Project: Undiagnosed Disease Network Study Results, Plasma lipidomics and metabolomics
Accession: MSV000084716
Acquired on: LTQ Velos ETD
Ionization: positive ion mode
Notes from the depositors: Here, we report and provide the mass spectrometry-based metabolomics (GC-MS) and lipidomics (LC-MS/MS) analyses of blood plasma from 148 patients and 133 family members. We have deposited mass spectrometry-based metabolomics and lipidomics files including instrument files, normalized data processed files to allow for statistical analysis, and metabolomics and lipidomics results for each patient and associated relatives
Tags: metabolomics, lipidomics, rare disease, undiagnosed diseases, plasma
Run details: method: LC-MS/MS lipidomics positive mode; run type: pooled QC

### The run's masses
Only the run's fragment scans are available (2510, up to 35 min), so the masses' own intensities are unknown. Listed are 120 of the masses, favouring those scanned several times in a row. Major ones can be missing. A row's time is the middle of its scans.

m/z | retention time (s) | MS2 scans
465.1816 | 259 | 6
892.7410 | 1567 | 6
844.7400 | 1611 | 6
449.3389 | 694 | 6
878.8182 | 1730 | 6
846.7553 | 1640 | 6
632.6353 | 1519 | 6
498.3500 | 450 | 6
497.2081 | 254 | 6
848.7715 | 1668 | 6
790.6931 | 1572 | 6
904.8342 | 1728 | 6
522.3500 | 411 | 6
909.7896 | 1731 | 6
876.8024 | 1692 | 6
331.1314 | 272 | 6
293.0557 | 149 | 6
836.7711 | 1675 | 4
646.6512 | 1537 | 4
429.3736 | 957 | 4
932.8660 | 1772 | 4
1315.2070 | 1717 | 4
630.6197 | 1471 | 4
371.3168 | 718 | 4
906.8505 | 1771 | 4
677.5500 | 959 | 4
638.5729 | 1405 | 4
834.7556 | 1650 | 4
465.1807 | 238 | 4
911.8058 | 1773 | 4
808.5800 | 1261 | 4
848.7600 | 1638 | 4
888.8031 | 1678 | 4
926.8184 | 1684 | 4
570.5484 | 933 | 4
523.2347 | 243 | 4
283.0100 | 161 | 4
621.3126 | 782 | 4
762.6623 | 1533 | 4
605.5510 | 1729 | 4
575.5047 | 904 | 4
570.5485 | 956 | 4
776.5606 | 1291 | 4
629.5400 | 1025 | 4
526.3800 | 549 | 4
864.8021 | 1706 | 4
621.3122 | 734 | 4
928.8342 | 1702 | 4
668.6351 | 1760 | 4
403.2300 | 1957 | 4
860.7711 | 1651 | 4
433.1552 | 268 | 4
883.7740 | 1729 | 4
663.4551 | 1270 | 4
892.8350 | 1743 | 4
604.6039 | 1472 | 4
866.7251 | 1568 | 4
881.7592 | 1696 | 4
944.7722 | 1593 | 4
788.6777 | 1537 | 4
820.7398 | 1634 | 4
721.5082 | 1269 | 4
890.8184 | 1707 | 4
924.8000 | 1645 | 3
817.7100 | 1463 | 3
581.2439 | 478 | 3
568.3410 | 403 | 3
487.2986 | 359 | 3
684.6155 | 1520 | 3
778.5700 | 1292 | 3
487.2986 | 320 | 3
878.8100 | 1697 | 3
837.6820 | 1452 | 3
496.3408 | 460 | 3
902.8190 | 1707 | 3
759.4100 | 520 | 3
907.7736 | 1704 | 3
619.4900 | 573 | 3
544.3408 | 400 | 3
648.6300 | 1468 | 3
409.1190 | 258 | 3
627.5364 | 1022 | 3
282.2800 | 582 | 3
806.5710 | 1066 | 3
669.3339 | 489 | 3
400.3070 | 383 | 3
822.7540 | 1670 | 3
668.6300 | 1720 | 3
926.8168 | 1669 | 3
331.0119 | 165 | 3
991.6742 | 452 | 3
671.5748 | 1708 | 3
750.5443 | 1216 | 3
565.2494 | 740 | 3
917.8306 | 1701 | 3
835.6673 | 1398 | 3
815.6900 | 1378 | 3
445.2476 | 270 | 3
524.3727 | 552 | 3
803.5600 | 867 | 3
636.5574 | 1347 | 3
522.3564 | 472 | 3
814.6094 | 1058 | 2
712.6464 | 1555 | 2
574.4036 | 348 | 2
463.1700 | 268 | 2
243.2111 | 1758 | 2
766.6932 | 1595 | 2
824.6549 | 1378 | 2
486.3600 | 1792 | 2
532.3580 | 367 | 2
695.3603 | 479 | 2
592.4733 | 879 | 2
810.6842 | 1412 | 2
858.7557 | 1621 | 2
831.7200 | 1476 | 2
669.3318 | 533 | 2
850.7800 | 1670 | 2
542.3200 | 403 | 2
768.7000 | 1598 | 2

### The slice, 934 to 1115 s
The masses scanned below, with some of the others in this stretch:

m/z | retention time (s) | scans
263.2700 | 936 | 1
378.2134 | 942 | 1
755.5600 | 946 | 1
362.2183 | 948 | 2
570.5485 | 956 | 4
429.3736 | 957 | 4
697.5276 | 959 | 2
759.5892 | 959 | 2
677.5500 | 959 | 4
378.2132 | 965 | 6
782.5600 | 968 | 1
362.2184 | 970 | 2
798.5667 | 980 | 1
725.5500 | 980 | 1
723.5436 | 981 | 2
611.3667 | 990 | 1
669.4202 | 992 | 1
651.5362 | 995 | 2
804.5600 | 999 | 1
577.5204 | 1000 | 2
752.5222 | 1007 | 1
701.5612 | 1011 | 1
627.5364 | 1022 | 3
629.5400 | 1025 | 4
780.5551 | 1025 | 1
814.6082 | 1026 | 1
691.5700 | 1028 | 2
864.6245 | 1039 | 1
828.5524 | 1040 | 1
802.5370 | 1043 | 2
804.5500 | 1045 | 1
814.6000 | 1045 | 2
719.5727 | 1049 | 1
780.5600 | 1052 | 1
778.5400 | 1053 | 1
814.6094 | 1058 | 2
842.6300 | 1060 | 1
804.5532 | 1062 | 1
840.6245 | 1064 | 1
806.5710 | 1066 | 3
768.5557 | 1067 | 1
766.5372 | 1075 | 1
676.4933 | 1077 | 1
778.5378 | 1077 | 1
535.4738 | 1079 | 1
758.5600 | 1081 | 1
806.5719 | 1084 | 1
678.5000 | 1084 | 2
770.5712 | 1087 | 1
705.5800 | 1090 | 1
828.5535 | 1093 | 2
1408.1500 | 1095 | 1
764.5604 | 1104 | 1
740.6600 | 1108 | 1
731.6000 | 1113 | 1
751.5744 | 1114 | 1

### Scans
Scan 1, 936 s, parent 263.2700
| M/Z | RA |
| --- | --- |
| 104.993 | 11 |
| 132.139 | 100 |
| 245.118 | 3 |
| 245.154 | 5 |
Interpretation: Tentative composition C14H35N2O2+. Estimated probability 0.74.
Peak assignments:
  m/z 132.139 C7H18NO+ (loss of C7H17NO)

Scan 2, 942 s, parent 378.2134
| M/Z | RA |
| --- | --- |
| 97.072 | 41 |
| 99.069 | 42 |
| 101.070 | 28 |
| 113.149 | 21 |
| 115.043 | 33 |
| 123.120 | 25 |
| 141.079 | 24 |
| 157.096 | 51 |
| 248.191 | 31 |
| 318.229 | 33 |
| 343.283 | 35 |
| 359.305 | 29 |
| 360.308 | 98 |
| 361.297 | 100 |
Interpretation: Not annotated.

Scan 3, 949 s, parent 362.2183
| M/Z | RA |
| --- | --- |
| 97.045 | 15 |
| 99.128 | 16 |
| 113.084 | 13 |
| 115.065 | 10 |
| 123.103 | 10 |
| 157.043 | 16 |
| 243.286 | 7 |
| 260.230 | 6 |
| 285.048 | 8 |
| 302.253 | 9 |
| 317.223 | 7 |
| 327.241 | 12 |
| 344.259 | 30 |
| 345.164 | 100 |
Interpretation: The ion is C17H32NO7+. A better scan would help confirm this. Some main peaks are unassigned, so the spectrum may be mixed.

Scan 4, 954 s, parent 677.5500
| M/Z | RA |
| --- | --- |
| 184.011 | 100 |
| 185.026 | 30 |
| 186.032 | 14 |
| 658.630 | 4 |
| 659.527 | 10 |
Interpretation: Tentative composition C37H76N2O6P+. What was isolated is the M+2 isotope of that ion.

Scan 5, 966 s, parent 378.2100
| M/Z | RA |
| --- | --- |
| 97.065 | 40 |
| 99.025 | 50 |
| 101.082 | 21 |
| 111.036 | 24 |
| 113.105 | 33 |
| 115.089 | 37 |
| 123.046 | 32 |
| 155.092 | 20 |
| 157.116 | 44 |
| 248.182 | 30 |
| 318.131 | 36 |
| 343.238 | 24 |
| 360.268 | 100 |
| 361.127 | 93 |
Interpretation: Small ions: 101.082 C3H9N4+.

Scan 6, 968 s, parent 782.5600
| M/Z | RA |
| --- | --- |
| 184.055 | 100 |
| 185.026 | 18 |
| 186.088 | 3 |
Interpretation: Tentative composition C44H79NO8P+. What was isolated is the M+2 isotope of that ion.

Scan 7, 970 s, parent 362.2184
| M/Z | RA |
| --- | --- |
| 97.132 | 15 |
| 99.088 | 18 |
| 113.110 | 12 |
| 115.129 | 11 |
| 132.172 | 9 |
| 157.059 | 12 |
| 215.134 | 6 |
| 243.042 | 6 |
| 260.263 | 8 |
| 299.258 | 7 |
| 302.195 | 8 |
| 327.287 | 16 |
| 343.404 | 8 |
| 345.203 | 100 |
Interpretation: The ion is C17H32NO7+. A better scan would help confirm this.

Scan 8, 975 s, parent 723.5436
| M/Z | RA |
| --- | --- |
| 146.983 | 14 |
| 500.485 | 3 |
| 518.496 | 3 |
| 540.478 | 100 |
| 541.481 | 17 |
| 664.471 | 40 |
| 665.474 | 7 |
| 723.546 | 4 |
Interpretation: Tentatively the lipid SM 34:2;O2 (C39H77N2O6P, [M+Na]+). Estimated probability 0.54.
Peak assignments:
  m/z 146.983 C2H5NaO4P+
  m/z 664.471 C36H68NNaO6P+ (loss of C3H9N)
  m/z 723.546 C39H77N2NaO6P+ precursor

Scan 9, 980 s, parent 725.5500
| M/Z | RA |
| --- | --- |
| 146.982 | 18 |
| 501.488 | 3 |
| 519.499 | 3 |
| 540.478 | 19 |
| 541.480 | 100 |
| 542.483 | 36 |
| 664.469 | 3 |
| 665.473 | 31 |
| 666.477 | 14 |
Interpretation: Tentatively the lipid SM 34:2;O2 (C39H77N2O6P, [M+Na]+). What was isolated is the M+2 isotope of that ion. Estimated probability 0.64.

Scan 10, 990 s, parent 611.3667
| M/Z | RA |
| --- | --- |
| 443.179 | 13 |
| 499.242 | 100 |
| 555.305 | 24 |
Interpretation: Tentative composition C40H52O3P+. Estimated probability 0.66. Class: Benzene and substituted derivatives.
Peak assignments:
  m/z 443.179 C28H28O3P+ (loss of C12H24)
  m/z 499.242 C32H36O3P+ (loss of C8H16)
  m/z 555.305 C36H44O3P+ (loss of C4H8)
Possible structures for C40H51O3P [M+H]+ (probability):
  CC(C)(C)c1ccc(OP(Oc2ccc(-c3ccccc3)cc2)Oc2ccc(C(C)(C)C)cc2C(C)(C)C)c(C(C)(C)C)c1 (in silico), p=10%
  not listed, p=90%

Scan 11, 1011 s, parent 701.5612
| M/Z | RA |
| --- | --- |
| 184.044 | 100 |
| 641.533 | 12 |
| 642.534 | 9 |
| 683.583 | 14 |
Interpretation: Tentatively the lipid SM 34:2;O2 (C39H77N2O6P, [M+H]+). Estimated probability 0.65.

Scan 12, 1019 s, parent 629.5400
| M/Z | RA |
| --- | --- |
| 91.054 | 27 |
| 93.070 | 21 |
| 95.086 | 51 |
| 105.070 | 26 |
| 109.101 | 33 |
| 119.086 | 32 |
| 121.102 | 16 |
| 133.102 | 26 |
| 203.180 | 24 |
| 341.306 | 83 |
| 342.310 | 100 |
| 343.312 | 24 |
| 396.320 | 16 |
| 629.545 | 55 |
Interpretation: Small ions: 133.102 C10H13+, 121.102 C9H13+, 119.086 C9H11+, 109.101 C8H13+, 105.070 C8H9+, 95.086 C7H11+, 93.070 C7H9+, 91.054 C7H7+.

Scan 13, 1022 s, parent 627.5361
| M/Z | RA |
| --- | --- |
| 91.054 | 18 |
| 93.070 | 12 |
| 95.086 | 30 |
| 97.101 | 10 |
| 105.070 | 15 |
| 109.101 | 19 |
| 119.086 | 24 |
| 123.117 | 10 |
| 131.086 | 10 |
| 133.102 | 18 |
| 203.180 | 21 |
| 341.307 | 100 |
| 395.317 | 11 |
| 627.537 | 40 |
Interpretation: Tentative composition C41H71O4+.
Peak assignments:
  m/z 91.054 C7H7+
  m/z 93.070 C7H9+
  m/z 95.086 C7H11+
  m/z 97.101 C7H13+
  m/z 105.070 C8H9+
  m/z 109.101 C8H13+
  m/z 119.086 C9H11+
  m/z 123.117 C9H15+
  m/z 131.086 C10H11+
  m/z 133.102 C10H13+
  m/z 203.180 C15H23+
  m/z 341.307 C21H41O3+
  m/z 395.317 C24H43O4+
  m/z 627.537 C41H71O4+ precursor

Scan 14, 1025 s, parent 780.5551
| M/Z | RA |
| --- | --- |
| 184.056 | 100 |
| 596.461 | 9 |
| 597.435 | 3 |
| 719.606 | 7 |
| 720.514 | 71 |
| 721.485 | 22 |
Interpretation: Tentative composition C44H79NO8P+.

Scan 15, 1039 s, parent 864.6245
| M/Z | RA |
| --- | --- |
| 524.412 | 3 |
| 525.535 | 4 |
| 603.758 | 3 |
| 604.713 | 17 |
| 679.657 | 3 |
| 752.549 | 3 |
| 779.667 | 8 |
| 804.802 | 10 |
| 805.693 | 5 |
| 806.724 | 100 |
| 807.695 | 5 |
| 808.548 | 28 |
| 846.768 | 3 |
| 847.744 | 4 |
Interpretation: Tentative composition C46H90NO11S+. A better scan would help confirm this. Some main peaks are unassigned, so the spectrum may be mixed.

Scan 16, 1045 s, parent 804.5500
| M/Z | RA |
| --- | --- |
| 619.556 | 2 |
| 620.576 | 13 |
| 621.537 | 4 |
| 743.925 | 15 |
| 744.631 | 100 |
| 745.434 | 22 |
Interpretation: Tentative composition C44H80NNaO8P+. A better scan would help confirm this. Some main peaks are unassigned, so the spectrum may be mixed.

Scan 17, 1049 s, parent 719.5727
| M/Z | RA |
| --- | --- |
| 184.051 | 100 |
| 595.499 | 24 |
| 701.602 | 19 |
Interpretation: Tentative composition C39H80N2O7P+. A better scan would help confirm this.

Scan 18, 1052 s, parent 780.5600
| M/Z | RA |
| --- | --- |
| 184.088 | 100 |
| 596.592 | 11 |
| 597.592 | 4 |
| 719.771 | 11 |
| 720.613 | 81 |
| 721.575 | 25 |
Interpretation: Tentative composition C44H79NO8P+. Some main peaks are unassigned, so the spectrum may be mixed.

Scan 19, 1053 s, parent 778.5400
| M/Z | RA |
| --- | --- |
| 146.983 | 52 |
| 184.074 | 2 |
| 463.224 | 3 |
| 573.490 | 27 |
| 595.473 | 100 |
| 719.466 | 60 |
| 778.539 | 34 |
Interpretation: Tentative composition C42H78NNaO8P+. Estimated probability 0.51. Class: Glycerophospholipids.
Peak assignments:
  m/z 146.983 C2H5NaO4P+
  m/z 573.490 C37H65O4+
  m/z 719.466 C39H69NaO8P+ (loss of C3H9N)
  m/z 778.539 C42H78NNaO8P+ precursor

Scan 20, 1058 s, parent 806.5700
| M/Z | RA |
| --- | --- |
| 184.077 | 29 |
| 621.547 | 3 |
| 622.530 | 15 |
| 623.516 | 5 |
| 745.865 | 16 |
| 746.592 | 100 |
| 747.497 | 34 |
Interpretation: Tentative composition C46H81NO8P+.

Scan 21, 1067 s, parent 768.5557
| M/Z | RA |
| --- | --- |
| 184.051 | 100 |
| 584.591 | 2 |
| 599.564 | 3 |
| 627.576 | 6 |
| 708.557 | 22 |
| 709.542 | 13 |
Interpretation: Tentative composition C43H79NO8P+. A better scan would help confirm this.

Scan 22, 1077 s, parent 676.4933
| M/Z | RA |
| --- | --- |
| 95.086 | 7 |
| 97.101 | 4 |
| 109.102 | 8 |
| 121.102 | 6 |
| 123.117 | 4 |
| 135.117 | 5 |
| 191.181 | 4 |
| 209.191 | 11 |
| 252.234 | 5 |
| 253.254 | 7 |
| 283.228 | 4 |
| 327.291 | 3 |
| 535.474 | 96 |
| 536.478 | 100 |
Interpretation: Lipid: PE 31:1 (C36H70NO8P, [M+H]+). Only the total of carbons and double bonds is known.
Peak assignments:
  m/z 95.086 C7H11+
  m/z 97.101 C7H13+
  m/z 109.102 C8H13+
  m/z 121.102 C9H13+
  m/z 123.117 C9H15+
  m/z 135.117 C10H15+
  m/z 191.181 C14H23+
  m/z 209.191 C14H25O+
  m/z 252.234 C16H30NO+
  m/z 253.254 C17H33O+
  m/z 535.474 C34H63O4+ (loss of C2H8NO4P)

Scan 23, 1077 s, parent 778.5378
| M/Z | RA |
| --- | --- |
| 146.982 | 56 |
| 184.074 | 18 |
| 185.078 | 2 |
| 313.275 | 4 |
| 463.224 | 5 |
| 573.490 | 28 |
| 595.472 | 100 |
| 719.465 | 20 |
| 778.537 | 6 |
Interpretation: Tentative composition C42H78NNaO8P+. Estimated probability 0.51. Class: Glycerophospholipids.
Peak assignments:
  m/z 146.982 C2H5NaO4P+
  m/z 463.224 C23H37NaO6P+
  m/z 573.490 C37H65O4+
  m/z 719.465 C39H69NaO8P+ (loss of C3H9N)
  m/z 778.537 C42H78NNaO8P+ precursor

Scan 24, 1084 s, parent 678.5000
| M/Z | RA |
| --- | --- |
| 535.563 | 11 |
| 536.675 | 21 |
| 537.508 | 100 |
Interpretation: Likely inorganic or metal-containing ion. A better scan would help confirm this. Estimated probability 0.75.

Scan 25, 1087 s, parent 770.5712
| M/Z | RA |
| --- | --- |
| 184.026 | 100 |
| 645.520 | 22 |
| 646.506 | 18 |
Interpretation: Tentative composition C43H81NO8P+. Some main peaks are unassigned, so the spectrum may be mixed.

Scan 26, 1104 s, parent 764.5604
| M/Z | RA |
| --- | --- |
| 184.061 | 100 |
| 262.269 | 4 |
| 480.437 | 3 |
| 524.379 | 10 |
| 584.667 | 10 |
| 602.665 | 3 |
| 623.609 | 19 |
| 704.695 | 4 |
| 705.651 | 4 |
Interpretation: Tentative composition C44H79NO7P+. Estimated probability 0.61.
Peak assignments:
  m/z 184.061 C8H10NO4+

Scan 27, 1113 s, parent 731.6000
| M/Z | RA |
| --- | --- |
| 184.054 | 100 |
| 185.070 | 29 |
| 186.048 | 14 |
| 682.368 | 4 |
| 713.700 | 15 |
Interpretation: Tentative composition C41H82N2O6P+. What was isolated is the M+2 isotope of that ion.

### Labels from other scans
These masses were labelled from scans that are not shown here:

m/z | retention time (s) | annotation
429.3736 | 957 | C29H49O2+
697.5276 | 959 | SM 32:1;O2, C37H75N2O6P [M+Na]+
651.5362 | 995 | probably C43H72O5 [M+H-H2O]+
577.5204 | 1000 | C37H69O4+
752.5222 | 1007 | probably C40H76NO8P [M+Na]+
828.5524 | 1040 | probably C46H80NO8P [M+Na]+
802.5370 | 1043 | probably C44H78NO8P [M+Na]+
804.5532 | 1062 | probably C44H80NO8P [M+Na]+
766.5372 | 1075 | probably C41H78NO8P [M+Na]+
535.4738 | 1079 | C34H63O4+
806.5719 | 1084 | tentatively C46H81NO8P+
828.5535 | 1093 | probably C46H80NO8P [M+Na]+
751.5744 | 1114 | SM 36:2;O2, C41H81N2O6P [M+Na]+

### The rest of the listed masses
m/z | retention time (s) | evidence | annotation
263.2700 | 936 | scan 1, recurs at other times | tentatively C14H35N2O2+ (perhaps background, or a peak's tail)
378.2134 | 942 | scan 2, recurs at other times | no label (perhaps background, or a peak's tail)
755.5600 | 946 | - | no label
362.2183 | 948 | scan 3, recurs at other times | probably C17H32NO7+ (the spectrum may be mixed) (perhaps background, or a peak's tail)
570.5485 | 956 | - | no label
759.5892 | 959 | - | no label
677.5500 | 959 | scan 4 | perhaps an isotope peak of C37H76N2O6P+
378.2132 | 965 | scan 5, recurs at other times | no label (perhaps background, or a peak's tail)
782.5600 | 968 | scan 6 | perhaps an isotope peak of C44H79NO8P+
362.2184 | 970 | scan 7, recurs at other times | probably C17H32NO7+ (perhaps background, or a peak's tail)
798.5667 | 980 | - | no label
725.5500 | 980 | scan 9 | perhaps an isotope peak of C39H77N2NaO6P+
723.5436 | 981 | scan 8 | tentatively SM 34:2;O2, C39H77N2O6P [M+Na]+
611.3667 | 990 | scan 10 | tentatively C40H52O3P+
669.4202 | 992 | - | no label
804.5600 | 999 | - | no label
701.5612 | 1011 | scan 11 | tentatively SM 34:2;O2, C39H77N2O6P [M+H]+
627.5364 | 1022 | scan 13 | tentatively C41H71O4+
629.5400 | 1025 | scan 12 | no label
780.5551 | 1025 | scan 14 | tentatively C44H79NO8P+
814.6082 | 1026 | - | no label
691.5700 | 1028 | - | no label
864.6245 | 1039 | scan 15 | tentatively C46H90NO11S+ (the spectrum may be mixed)
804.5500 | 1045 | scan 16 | tentatively C44H80NNaO8P+ (the spectrum may be mixed)
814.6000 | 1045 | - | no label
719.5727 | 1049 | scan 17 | tentatively C39H80N2O7P+
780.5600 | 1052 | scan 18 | tentatively C44H79NO8P+ (the spectrum may be mixed)
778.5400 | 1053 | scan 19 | tentatively C42H78NNaO8P+
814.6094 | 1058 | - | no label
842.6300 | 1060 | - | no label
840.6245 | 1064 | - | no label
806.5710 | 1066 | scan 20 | tentatively C46H81NO8P+
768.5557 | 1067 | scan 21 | tentatively C43H79NO8P+
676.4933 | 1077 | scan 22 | PE 31:1, C36H70NO8P [M+H]+
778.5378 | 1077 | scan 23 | tentatively C42H78NNaO8P+
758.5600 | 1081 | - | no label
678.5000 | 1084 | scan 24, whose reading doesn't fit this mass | no label
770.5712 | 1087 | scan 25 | tentatively C43H81NO8P+ (the spectrum may be mixed)
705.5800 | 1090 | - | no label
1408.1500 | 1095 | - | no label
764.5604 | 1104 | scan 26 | tentatively C44H79NO7P+
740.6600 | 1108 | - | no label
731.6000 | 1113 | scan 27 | perhaps an isotope peak of C41H82N2O6P+